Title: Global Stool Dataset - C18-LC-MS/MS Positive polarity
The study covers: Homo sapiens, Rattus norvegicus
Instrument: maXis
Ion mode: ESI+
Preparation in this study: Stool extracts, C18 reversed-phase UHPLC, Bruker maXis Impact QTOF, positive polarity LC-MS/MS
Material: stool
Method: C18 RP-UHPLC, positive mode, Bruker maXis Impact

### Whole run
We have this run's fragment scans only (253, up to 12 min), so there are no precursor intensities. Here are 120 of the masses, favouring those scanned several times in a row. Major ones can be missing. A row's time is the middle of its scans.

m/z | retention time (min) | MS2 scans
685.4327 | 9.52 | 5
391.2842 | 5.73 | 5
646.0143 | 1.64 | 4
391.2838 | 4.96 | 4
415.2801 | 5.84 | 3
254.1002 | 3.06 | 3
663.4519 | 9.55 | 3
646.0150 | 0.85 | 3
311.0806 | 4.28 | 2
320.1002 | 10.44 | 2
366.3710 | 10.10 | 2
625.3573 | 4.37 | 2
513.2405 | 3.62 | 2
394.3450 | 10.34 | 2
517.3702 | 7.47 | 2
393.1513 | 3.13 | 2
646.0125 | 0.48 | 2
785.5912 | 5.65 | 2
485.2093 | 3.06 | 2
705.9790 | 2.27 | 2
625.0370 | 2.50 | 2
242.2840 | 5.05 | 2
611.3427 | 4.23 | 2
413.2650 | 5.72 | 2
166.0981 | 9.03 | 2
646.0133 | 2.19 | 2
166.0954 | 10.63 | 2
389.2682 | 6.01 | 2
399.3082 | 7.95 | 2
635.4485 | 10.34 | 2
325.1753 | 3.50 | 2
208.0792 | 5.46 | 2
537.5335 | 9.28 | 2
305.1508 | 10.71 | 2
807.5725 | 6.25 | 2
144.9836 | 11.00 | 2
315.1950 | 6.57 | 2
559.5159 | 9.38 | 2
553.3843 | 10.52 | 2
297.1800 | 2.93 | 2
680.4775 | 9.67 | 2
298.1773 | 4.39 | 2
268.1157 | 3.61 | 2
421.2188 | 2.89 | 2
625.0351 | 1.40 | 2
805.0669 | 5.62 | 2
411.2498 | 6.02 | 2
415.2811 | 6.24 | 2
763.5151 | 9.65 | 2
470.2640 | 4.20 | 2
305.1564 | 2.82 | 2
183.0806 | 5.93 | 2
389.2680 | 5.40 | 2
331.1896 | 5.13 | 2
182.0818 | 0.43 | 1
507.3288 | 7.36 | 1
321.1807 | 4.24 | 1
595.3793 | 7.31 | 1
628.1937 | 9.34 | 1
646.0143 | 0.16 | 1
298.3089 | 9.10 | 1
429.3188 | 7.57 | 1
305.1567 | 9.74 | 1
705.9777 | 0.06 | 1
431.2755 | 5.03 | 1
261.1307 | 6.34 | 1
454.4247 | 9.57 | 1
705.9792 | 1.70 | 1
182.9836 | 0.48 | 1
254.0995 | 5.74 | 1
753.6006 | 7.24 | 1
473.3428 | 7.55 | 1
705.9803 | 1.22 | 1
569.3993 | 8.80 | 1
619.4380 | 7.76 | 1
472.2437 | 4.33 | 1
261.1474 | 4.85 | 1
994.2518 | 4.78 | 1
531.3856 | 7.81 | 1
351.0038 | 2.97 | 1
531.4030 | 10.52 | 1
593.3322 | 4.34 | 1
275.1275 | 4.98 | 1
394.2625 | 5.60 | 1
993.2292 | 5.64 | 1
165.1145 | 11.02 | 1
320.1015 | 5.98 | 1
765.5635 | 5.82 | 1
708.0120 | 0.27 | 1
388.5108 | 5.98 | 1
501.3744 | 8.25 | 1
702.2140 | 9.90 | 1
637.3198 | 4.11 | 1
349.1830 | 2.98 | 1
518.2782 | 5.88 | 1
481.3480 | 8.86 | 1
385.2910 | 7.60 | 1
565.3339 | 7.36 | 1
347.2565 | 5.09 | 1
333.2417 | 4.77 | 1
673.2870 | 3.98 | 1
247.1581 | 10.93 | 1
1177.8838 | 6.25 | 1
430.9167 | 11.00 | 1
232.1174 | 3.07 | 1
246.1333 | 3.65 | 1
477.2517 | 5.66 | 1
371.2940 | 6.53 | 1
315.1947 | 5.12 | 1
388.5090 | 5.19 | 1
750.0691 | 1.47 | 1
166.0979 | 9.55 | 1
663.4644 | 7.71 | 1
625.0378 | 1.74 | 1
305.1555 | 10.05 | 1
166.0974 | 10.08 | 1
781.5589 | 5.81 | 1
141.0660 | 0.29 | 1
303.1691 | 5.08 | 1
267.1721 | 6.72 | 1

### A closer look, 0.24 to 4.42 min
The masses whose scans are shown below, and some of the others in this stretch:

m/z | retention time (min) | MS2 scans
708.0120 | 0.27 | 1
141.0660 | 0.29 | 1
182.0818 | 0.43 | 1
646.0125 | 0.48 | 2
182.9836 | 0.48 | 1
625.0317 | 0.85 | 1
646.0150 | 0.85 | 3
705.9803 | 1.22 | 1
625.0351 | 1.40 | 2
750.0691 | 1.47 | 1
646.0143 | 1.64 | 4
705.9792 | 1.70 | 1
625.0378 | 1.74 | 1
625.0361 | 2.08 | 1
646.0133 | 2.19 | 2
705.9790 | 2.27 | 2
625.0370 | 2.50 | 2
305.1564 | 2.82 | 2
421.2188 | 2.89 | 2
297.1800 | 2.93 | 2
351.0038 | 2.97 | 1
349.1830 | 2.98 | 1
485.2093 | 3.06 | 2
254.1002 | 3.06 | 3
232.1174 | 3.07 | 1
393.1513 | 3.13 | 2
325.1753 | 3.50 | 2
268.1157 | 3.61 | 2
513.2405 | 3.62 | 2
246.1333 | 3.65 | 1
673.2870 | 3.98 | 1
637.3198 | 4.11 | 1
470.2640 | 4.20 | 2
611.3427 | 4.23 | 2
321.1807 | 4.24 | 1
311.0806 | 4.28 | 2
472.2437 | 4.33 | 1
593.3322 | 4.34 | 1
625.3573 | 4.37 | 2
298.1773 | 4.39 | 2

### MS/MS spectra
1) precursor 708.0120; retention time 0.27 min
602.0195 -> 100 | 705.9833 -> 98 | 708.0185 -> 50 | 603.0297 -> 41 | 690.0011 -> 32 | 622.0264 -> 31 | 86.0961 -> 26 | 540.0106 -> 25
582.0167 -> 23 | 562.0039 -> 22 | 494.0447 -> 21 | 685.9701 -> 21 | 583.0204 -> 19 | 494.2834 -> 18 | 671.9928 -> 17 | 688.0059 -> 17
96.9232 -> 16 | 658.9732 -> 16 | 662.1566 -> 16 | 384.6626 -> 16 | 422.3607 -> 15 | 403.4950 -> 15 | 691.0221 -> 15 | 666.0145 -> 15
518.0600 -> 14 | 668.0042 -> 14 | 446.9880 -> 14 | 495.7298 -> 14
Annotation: Precursor loses H2O to 690.0011, HF to 688.0059, 2 H2O to 671.9928. Fragments with one fitting formula: 86.0961 C5H12N+. Often a marker: 86.0961 (leucine or isoleucine immonium); isomers are possible. Formula: undetermined. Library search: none.

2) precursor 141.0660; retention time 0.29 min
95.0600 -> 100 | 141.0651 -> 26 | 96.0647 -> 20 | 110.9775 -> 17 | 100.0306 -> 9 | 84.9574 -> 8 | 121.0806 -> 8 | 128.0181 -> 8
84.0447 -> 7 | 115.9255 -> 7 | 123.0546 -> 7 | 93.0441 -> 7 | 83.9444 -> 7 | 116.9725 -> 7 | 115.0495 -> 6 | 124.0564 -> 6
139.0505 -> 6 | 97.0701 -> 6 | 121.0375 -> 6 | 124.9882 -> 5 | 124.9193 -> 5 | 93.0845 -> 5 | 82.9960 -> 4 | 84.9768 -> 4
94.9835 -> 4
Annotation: C6H9N2O2+; most likely C6H8N2O2 as [M+H]+. No structure assigned. (p = 0.93).
Peaks: 141.0651 precursor; 123.0546 C6H7N2O+ loss of H2O; 115.0495 C4H7N2O2+ loss of C2H2; 95.0600 C5H7N2+ loss of CH2O2; 93.0441 C5H5N2+ loss of CH4O2; 84.0447 C4H6NO+ loss of C2H3NO
Candidates for C6H8N2O2 [M+H]+, with the chance of each: Methylimidazoleacetic acid, Cn1cnc(CC(=O)O)c1 (0.34); 5-amino-4-methylidene-2,3-dihydropyrrole-2-carboxylic acid, C=C1CC(C(=O)O)N=C1N (0.03); not listed (0.63)

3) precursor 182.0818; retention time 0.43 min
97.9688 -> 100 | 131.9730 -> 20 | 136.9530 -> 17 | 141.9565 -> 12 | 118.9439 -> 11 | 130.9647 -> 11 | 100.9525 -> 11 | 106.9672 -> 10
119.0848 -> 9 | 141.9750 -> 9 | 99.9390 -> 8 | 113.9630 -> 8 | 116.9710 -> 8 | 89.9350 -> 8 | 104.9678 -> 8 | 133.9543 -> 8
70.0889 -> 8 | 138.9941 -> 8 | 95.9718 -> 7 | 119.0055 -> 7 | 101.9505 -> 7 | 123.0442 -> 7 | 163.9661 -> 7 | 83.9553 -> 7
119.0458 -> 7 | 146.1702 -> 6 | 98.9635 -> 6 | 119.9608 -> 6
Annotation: Ion formula probably C9H12NO3+. A better scan would help confirm this. Much of the strong signal is not assigned to this ion.

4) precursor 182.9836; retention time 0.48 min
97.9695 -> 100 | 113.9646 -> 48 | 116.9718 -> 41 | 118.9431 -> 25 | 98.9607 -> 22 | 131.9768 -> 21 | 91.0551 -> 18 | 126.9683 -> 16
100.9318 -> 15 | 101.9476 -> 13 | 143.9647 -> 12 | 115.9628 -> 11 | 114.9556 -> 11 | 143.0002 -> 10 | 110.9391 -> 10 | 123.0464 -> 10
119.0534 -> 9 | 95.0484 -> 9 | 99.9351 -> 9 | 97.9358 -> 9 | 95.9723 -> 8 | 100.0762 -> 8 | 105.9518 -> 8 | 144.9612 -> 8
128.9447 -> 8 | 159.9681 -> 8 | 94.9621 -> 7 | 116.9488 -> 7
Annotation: Formula: undetermined. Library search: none.

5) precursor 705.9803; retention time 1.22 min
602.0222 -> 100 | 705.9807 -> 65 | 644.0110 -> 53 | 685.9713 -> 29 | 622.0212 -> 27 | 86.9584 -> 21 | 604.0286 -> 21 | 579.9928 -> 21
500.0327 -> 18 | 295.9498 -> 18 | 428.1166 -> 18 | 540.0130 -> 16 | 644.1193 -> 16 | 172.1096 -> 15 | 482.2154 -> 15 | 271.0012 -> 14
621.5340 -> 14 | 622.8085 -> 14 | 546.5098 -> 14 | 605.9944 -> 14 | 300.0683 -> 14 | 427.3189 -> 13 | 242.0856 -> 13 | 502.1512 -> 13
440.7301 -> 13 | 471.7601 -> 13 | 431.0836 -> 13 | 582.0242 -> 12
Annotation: Level 4: C19H22FNO20S2 | [M+K]+.
Peaks: 705.9807 precursor; 685.9713 C19H21KNO20S2+ loss of HF; 622.0212 C18H21FNO18S2+ loss of CHKO2; 582.0242 C16H21FNO17S2+; 428.1166 C18H22NO11+

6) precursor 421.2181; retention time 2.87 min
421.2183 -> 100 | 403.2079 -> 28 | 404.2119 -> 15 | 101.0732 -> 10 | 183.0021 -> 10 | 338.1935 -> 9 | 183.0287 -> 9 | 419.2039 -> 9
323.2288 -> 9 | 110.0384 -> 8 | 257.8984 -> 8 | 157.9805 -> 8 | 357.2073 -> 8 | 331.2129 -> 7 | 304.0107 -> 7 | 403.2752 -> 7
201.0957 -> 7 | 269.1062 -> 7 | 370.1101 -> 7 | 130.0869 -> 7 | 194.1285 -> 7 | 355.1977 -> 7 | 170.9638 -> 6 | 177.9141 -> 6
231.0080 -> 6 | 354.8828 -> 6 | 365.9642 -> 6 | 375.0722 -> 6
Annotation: Ion formula probably C21H34NaO7+. A better scan would help confirm this.

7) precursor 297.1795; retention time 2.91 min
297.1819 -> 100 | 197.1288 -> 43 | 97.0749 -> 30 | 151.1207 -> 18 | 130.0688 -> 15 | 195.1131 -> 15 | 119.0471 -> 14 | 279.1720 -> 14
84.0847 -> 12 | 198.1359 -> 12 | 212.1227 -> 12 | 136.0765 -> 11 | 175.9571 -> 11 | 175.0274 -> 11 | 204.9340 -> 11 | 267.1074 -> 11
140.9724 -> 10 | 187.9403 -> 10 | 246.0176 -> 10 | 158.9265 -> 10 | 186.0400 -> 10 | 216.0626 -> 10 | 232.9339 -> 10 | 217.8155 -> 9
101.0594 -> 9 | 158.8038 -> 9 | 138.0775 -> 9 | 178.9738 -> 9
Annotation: Ion formula probably C15H25N2O4+. A better scan would help confirm this.

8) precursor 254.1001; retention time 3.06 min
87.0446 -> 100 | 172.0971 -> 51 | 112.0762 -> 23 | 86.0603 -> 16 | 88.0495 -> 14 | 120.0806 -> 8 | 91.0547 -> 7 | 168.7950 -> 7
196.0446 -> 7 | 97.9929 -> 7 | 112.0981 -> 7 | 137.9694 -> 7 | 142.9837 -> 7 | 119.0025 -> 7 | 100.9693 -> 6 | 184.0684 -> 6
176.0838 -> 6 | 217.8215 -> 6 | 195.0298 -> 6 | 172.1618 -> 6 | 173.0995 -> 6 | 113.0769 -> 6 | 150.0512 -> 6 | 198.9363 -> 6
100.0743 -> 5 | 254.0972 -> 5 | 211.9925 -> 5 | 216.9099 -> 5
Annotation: Ion formula probably C10H17NNaO5+. This ion alone may not settle the call. (p = 0.89).
Peaks: 254.0972 precursor; 172.0971 C8H14NO3+ loss of C2H3NaO2; 150.0512 C6H9NNaO2+; 120.0806 C8H10N+; 112.0762 C6H10NO+; 100.0743 C5H10NO+; 91.0547 C7H7+; 87.0446 C4H7O2+; 86.0603 C4H8NO+

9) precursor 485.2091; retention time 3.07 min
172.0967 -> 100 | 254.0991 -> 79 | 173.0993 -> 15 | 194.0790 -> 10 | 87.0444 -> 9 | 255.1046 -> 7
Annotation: Ion formula probably C20H34N2NaO10+. (p = 0.89). Likely class: Carboxylic acids and derivatives.
Peaks: 254.0991 C10H17NNaO5+; 194.0790 C8H13NNaO3+; 172.0967 C8H14NO3+; 87.0444 C4H7O2+

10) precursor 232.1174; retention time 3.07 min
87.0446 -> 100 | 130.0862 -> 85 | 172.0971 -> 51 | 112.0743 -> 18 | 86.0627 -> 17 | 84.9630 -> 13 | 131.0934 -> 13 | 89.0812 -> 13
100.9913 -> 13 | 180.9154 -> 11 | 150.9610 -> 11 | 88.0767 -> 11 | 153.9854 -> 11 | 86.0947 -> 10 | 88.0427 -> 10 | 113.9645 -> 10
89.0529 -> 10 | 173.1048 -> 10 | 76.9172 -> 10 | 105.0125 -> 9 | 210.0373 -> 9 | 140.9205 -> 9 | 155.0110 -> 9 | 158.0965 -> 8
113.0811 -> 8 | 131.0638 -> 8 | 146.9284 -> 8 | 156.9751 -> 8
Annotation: C10H18NO5+; most likely C10H17NO5 as [M+H]+. No structure assigned. (p = 0.77).
Peaks: 172.0971 C8H14NO3+ loss of C2H4O2; 130.0862 C6H12NO2+; 112.0743 C6H10NO+; 88.0767 C4H10NO+; 87.0446 C4H7O2+
Candidates for C10H17NO5 [M+H]+, with the chance of each: 2-[acetyl(2-acetyloxyethyl)amino]ethyl acetate, CC(=O)OCCN(CCOC(C)=O)C(C)=O (0.40); not listed (0.60)

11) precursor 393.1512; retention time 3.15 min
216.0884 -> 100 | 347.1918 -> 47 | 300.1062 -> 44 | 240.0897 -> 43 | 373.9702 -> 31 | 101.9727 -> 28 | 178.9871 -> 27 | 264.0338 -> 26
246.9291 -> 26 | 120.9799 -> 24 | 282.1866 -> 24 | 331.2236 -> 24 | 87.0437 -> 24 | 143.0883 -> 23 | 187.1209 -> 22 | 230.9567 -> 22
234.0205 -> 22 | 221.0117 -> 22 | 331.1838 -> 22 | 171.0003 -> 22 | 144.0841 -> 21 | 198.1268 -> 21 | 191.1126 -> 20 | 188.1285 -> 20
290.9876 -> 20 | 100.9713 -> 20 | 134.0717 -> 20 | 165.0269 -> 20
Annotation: Ion formula probably C16H21N6O6+. A better scan would help confirm this.

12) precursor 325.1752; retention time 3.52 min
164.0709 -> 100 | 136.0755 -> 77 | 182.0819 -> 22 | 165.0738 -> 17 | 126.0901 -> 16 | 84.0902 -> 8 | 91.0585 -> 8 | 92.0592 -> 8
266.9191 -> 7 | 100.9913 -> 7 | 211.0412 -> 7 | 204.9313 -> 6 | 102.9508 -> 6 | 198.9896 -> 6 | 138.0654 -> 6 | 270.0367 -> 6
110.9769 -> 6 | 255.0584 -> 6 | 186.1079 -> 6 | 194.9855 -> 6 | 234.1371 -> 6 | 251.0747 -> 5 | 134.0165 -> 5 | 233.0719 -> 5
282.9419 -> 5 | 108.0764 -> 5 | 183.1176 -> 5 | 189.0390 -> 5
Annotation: Ion formula probably C16H25N2O5+. (p = 0.56).
Peaks: 183.1176 C14H15+; 182.0819 C9H12NO3+; 164.0709 C9H10NO2+; 136.0755 C8H10NO+; 126.0901 C7H12NO+

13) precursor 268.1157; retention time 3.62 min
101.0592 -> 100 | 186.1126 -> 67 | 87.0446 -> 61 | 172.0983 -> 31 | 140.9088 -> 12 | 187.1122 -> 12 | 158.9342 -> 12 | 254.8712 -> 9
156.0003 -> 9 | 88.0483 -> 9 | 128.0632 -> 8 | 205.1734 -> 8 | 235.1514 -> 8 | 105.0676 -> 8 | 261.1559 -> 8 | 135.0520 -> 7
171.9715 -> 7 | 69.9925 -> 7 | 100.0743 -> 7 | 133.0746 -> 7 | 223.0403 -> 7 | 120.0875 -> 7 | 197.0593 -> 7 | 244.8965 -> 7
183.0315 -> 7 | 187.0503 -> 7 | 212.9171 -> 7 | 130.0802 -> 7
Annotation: Ion formula probably C11H19NNaO5+. This ion alone may not settle the call. (p = 0.78).
Peaks: 186.1126 C9H16NO3+ loss of C2H3NaO2; 101.0592 C5H9O2+; 100.0743 C5H10NO+; 87.0446 C4H7O2+; 69.9925 C2NO2+

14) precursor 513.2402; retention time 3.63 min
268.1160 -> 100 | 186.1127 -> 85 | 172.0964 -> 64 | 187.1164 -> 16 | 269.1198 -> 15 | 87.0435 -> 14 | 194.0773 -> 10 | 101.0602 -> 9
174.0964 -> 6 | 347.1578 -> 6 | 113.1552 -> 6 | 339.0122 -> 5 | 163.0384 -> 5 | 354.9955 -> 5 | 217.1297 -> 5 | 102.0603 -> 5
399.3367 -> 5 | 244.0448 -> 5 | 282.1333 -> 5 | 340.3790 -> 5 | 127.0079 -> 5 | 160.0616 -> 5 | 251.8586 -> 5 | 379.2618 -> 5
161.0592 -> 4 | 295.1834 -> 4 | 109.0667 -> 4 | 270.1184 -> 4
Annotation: Ion formula probably C22H38N2NaO10+. (p = 0.78).
Peaks: 347.1578 C16H24N2NaO5+; 295.1834 C12H27N2O6+; 282.1333 C14H20NO5+; 244.0448 C9H10NO7+; 217.1297 C11H18N2NaO+; 194.0773 C8H13NNaO3+; 186.1127 C9H16NO3+; 172.0964 C8H14NO3+; 163.0384 C9H7O3+; 161.0592 C10H9O2+; 101.0602 C5H9O2+; 87.0435 C4H7O2+

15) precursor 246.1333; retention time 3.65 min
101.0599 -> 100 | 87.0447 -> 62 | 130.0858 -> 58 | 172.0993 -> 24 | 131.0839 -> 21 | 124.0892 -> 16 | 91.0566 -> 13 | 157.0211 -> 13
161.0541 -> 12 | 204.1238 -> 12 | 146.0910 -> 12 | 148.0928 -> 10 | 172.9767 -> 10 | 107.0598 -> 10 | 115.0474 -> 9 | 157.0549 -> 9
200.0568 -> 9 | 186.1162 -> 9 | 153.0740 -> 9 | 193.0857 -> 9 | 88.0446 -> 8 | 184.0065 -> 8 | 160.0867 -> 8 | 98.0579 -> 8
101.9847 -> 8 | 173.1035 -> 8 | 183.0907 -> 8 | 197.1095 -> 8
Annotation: Ion formula probably C11H20NO5+. (p = 0.68).
Peaks: 204.1238 C9H18NO4+ loss of C2H2O; 193.0857 C11H13O3+ loss of 2 H2O + NH3; 153.0740 C5H13O5+ loss of C6H7N; 131.0839 C10H11+; 130.0858 C6H12NO2+; 101.0599 C5H9O2+; 87.0447 C4H7O2+

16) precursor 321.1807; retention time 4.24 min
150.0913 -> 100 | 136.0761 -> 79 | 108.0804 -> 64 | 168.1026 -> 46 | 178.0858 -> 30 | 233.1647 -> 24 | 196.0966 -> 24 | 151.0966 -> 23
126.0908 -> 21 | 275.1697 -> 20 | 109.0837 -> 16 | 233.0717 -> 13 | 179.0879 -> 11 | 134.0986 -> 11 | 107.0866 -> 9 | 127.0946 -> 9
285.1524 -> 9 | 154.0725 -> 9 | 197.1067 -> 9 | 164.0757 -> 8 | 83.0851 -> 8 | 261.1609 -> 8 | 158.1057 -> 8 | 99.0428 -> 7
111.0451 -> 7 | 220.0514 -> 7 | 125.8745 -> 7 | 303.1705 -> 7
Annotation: C17H25N2O4+; most likely C17H24N2O4 as [M+H]+. No structure assigned. (p = 0.86).
Peaks: 303.1705 C17H23N2O3+ loss of H2O; 261.1609 C15H21N2O2+ loss of C2H4O2; 233.1647 C14H21N2O+ loss of C3H4O3; 196.0966 C10H14NO3+; 178.0858 C10H12NO2+; 168.1026 C9H14NO2+; 150.0913 C9H12NO+; 136.0761 C8H10NO+; 126.0908 C7H12NO+; 111.0451 C6H7O2+; 108.0804 C7H10N+; 107.0866 C8H11+; 99.0428 C5H7O2+; 83.0851 C6H11+

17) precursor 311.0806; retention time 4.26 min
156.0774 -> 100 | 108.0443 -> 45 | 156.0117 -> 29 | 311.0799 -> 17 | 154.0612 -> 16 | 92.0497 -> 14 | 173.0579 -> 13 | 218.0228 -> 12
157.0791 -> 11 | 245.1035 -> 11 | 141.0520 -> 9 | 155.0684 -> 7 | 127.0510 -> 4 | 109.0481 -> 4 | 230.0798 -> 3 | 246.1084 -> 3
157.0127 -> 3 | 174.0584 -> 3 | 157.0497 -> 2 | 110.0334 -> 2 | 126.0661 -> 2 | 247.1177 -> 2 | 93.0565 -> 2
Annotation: Likely Sulfadimethoxine, COc1cc(NS(=O)(=O)c2ccc(N)cc2)nc(OC)n1 (C12H14N4O4S, [M+H]+). (p = 0.78). Likely class: Benzene and substituted derivatives.
Peaks: 311.0799 precursor; 245.1035 C12H13N4O2+ loss of H2O2S; 218.0228 C6H8N3O4S+ from *S(=O)(=O)Nc1cc(OC)nc(OC)n1; 156.0117 C6H6NO2S+ from *S(=O)(=O)c1ccc(N)cc1; 154.0612 C6H8N3O2+ from *Nc1cc(OC)nc(OC)n1; 127.0510 C5H7N2O2+; 108.0443 C6H6NO+; 92.0497 C6H6N+ from *c1ccc(N)cc1
Candidates for C12H14N4O4S [M+H]+, with the chance of each: Sulfadimethoxine, COc1cc(NS(=O)(=O)c2ccc(N)cc2)nc(OC)n1 (0.78); sulphamoprine, COc1cc(OC)nc(NS(=O)(=O)c2ccc(N)cc2)n1 (0.09); Sulfadoxine, COc1ncnc(NS(=O)(=O)c2ccc(N)cc2)c1OC (0.05); not listed (0.08)

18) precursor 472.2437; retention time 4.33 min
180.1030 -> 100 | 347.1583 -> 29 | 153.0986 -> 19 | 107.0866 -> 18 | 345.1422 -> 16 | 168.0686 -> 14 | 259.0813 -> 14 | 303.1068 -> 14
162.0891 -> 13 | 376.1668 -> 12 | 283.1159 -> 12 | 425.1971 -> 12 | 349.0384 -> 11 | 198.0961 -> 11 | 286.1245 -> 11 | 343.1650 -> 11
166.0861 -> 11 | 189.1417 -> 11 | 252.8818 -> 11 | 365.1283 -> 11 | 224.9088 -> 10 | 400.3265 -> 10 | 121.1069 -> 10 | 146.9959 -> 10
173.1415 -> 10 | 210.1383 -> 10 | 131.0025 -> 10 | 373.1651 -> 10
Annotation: Fragments with one fitting formula: 107.0866 C8H11+. Formula candidates: C25H34N3O6+, score 0.09. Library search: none.

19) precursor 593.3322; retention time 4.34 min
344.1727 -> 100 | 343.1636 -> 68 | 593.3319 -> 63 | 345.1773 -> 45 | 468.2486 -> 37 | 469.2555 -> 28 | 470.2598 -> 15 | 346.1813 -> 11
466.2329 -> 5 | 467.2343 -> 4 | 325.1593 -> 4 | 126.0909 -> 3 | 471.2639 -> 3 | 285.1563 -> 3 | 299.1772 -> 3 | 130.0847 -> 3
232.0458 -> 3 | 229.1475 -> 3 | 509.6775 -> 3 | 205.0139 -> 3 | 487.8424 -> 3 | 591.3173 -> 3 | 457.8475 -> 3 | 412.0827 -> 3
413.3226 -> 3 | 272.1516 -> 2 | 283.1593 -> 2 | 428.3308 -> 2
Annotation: C33H45N4O6+; most likely C33H44N4O6 as [M+H]+. No structure assigned. (p = 0.86). Likely class: Tetrapyrroles and derivatives.
Peaks: 593.3319 precursor; 470.2598 C26H36N3O5+; 469.2555 C28H37O6+; 467.2343 C30H31N2O3+; 343.1636 C19H23N2O4+
Candidates for C33H44N4O6 [M+H]+, with the chance of each: CCC1=C(C)C(=O)NC1CC1=NC(=Cc2[nH]c(CC3NC(=O)C(CC)C3C)c(C)c2CCC(=O)O)C(CCC(=O)O)=C1C (in silico) (0.12); CCC=C(C)C(Cc1[nH]c(C=C2N=C(CC3NC(=O)C(C)=C3CC)C(C)=C2CCC(=O)O)c(CCC(=O)O)c1C)NC=O (0.04); not listed (0.84)

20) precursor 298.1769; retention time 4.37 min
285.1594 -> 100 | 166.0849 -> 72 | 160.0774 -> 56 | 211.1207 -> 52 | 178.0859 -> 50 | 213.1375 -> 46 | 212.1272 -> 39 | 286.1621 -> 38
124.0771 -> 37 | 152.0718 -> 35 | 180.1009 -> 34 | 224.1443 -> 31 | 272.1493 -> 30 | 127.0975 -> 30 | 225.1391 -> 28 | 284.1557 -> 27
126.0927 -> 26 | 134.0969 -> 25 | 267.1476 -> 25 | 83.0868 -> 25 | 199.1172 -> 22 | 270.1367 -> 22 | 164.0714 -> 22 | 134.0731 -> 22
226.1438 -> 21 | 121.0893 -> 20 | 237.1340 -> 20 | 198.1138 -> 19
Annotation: Fragments with one fitting formula: 134.0969 C9H12N+. Formula: undetermined. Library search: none.

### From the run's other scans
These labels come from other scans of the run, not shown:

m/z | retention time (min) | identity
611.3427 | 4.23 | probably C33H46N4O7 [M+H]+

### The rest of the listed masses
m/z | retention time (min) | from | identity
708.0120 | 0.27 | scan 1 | unlabelled
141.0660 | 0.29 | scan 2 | probably C6H8N2O2 [M+H]+
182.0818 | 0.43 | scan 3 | tentatively C9H12NO3+ (the spectrum may be mixed)
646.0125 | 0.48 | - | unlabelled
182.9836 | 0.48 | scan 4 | unlabelled
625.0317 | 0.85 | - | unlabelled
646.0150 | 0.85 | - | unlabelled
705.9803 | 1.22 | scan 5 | probably C19H22FNO20S2 [M+K]+
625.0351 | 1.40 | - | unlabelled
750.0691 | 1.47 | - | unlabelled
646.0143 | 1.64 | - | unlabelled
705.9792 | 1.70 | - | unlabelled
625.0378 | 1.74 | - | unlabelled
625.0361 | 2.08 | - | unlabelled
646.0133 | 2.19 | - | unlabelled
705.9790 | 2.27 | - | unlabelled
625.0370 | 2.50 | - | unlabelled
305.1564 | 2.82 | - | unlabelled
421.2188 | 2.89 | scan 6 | tentatively C21H34NaO7+
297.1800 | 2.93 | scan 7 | tentatively C15H25N2O4+
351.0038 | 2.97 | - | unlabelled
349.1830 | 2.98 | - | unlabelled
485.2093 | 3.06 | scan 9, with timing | probably [2M+Na]+ of the molecule that gives 232.1174 (C10H17NO5)
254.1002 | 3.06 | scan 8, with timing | probably [M+Na]+ of the molecule that gives 232.1174 (C10H17NO5)
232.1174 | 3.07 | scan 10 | probably C10H17NO5 [M+H]+
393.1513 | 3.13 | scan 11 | tentatively C16H21N6O6+
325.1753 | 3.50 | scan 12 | tentatively C16H25N2O5+
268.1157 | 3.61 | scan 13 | tentatively C11H19NNaO5+
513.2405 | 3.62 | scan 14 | tentatively C22H38N2NaO10+
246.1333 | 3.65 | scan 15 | tentatively C11H20NO5+
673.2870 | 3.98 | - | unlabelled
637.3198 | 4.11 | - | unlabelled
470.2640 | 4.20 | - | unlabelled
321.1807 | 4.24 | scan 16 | probably C17H24N2O4 [M+H]+
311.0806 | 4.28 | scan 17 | likely Sulfadimethoxine, C12H14N4O4S [M+H]+, often an added standard
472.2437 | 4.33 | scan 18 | unlabelled
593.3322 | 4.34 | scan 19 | probably C33H44N4O6 [M+H]+
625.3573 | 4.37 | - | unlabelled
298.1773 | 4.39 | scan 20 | unlabelled

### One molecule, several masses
- At 3.07 min, 3 masses probably come from one molecule, C10H17NO5: 232.1174 [M+H]+, 254.1002 [M+Na]+ and 485.2093 [2M+Na]+.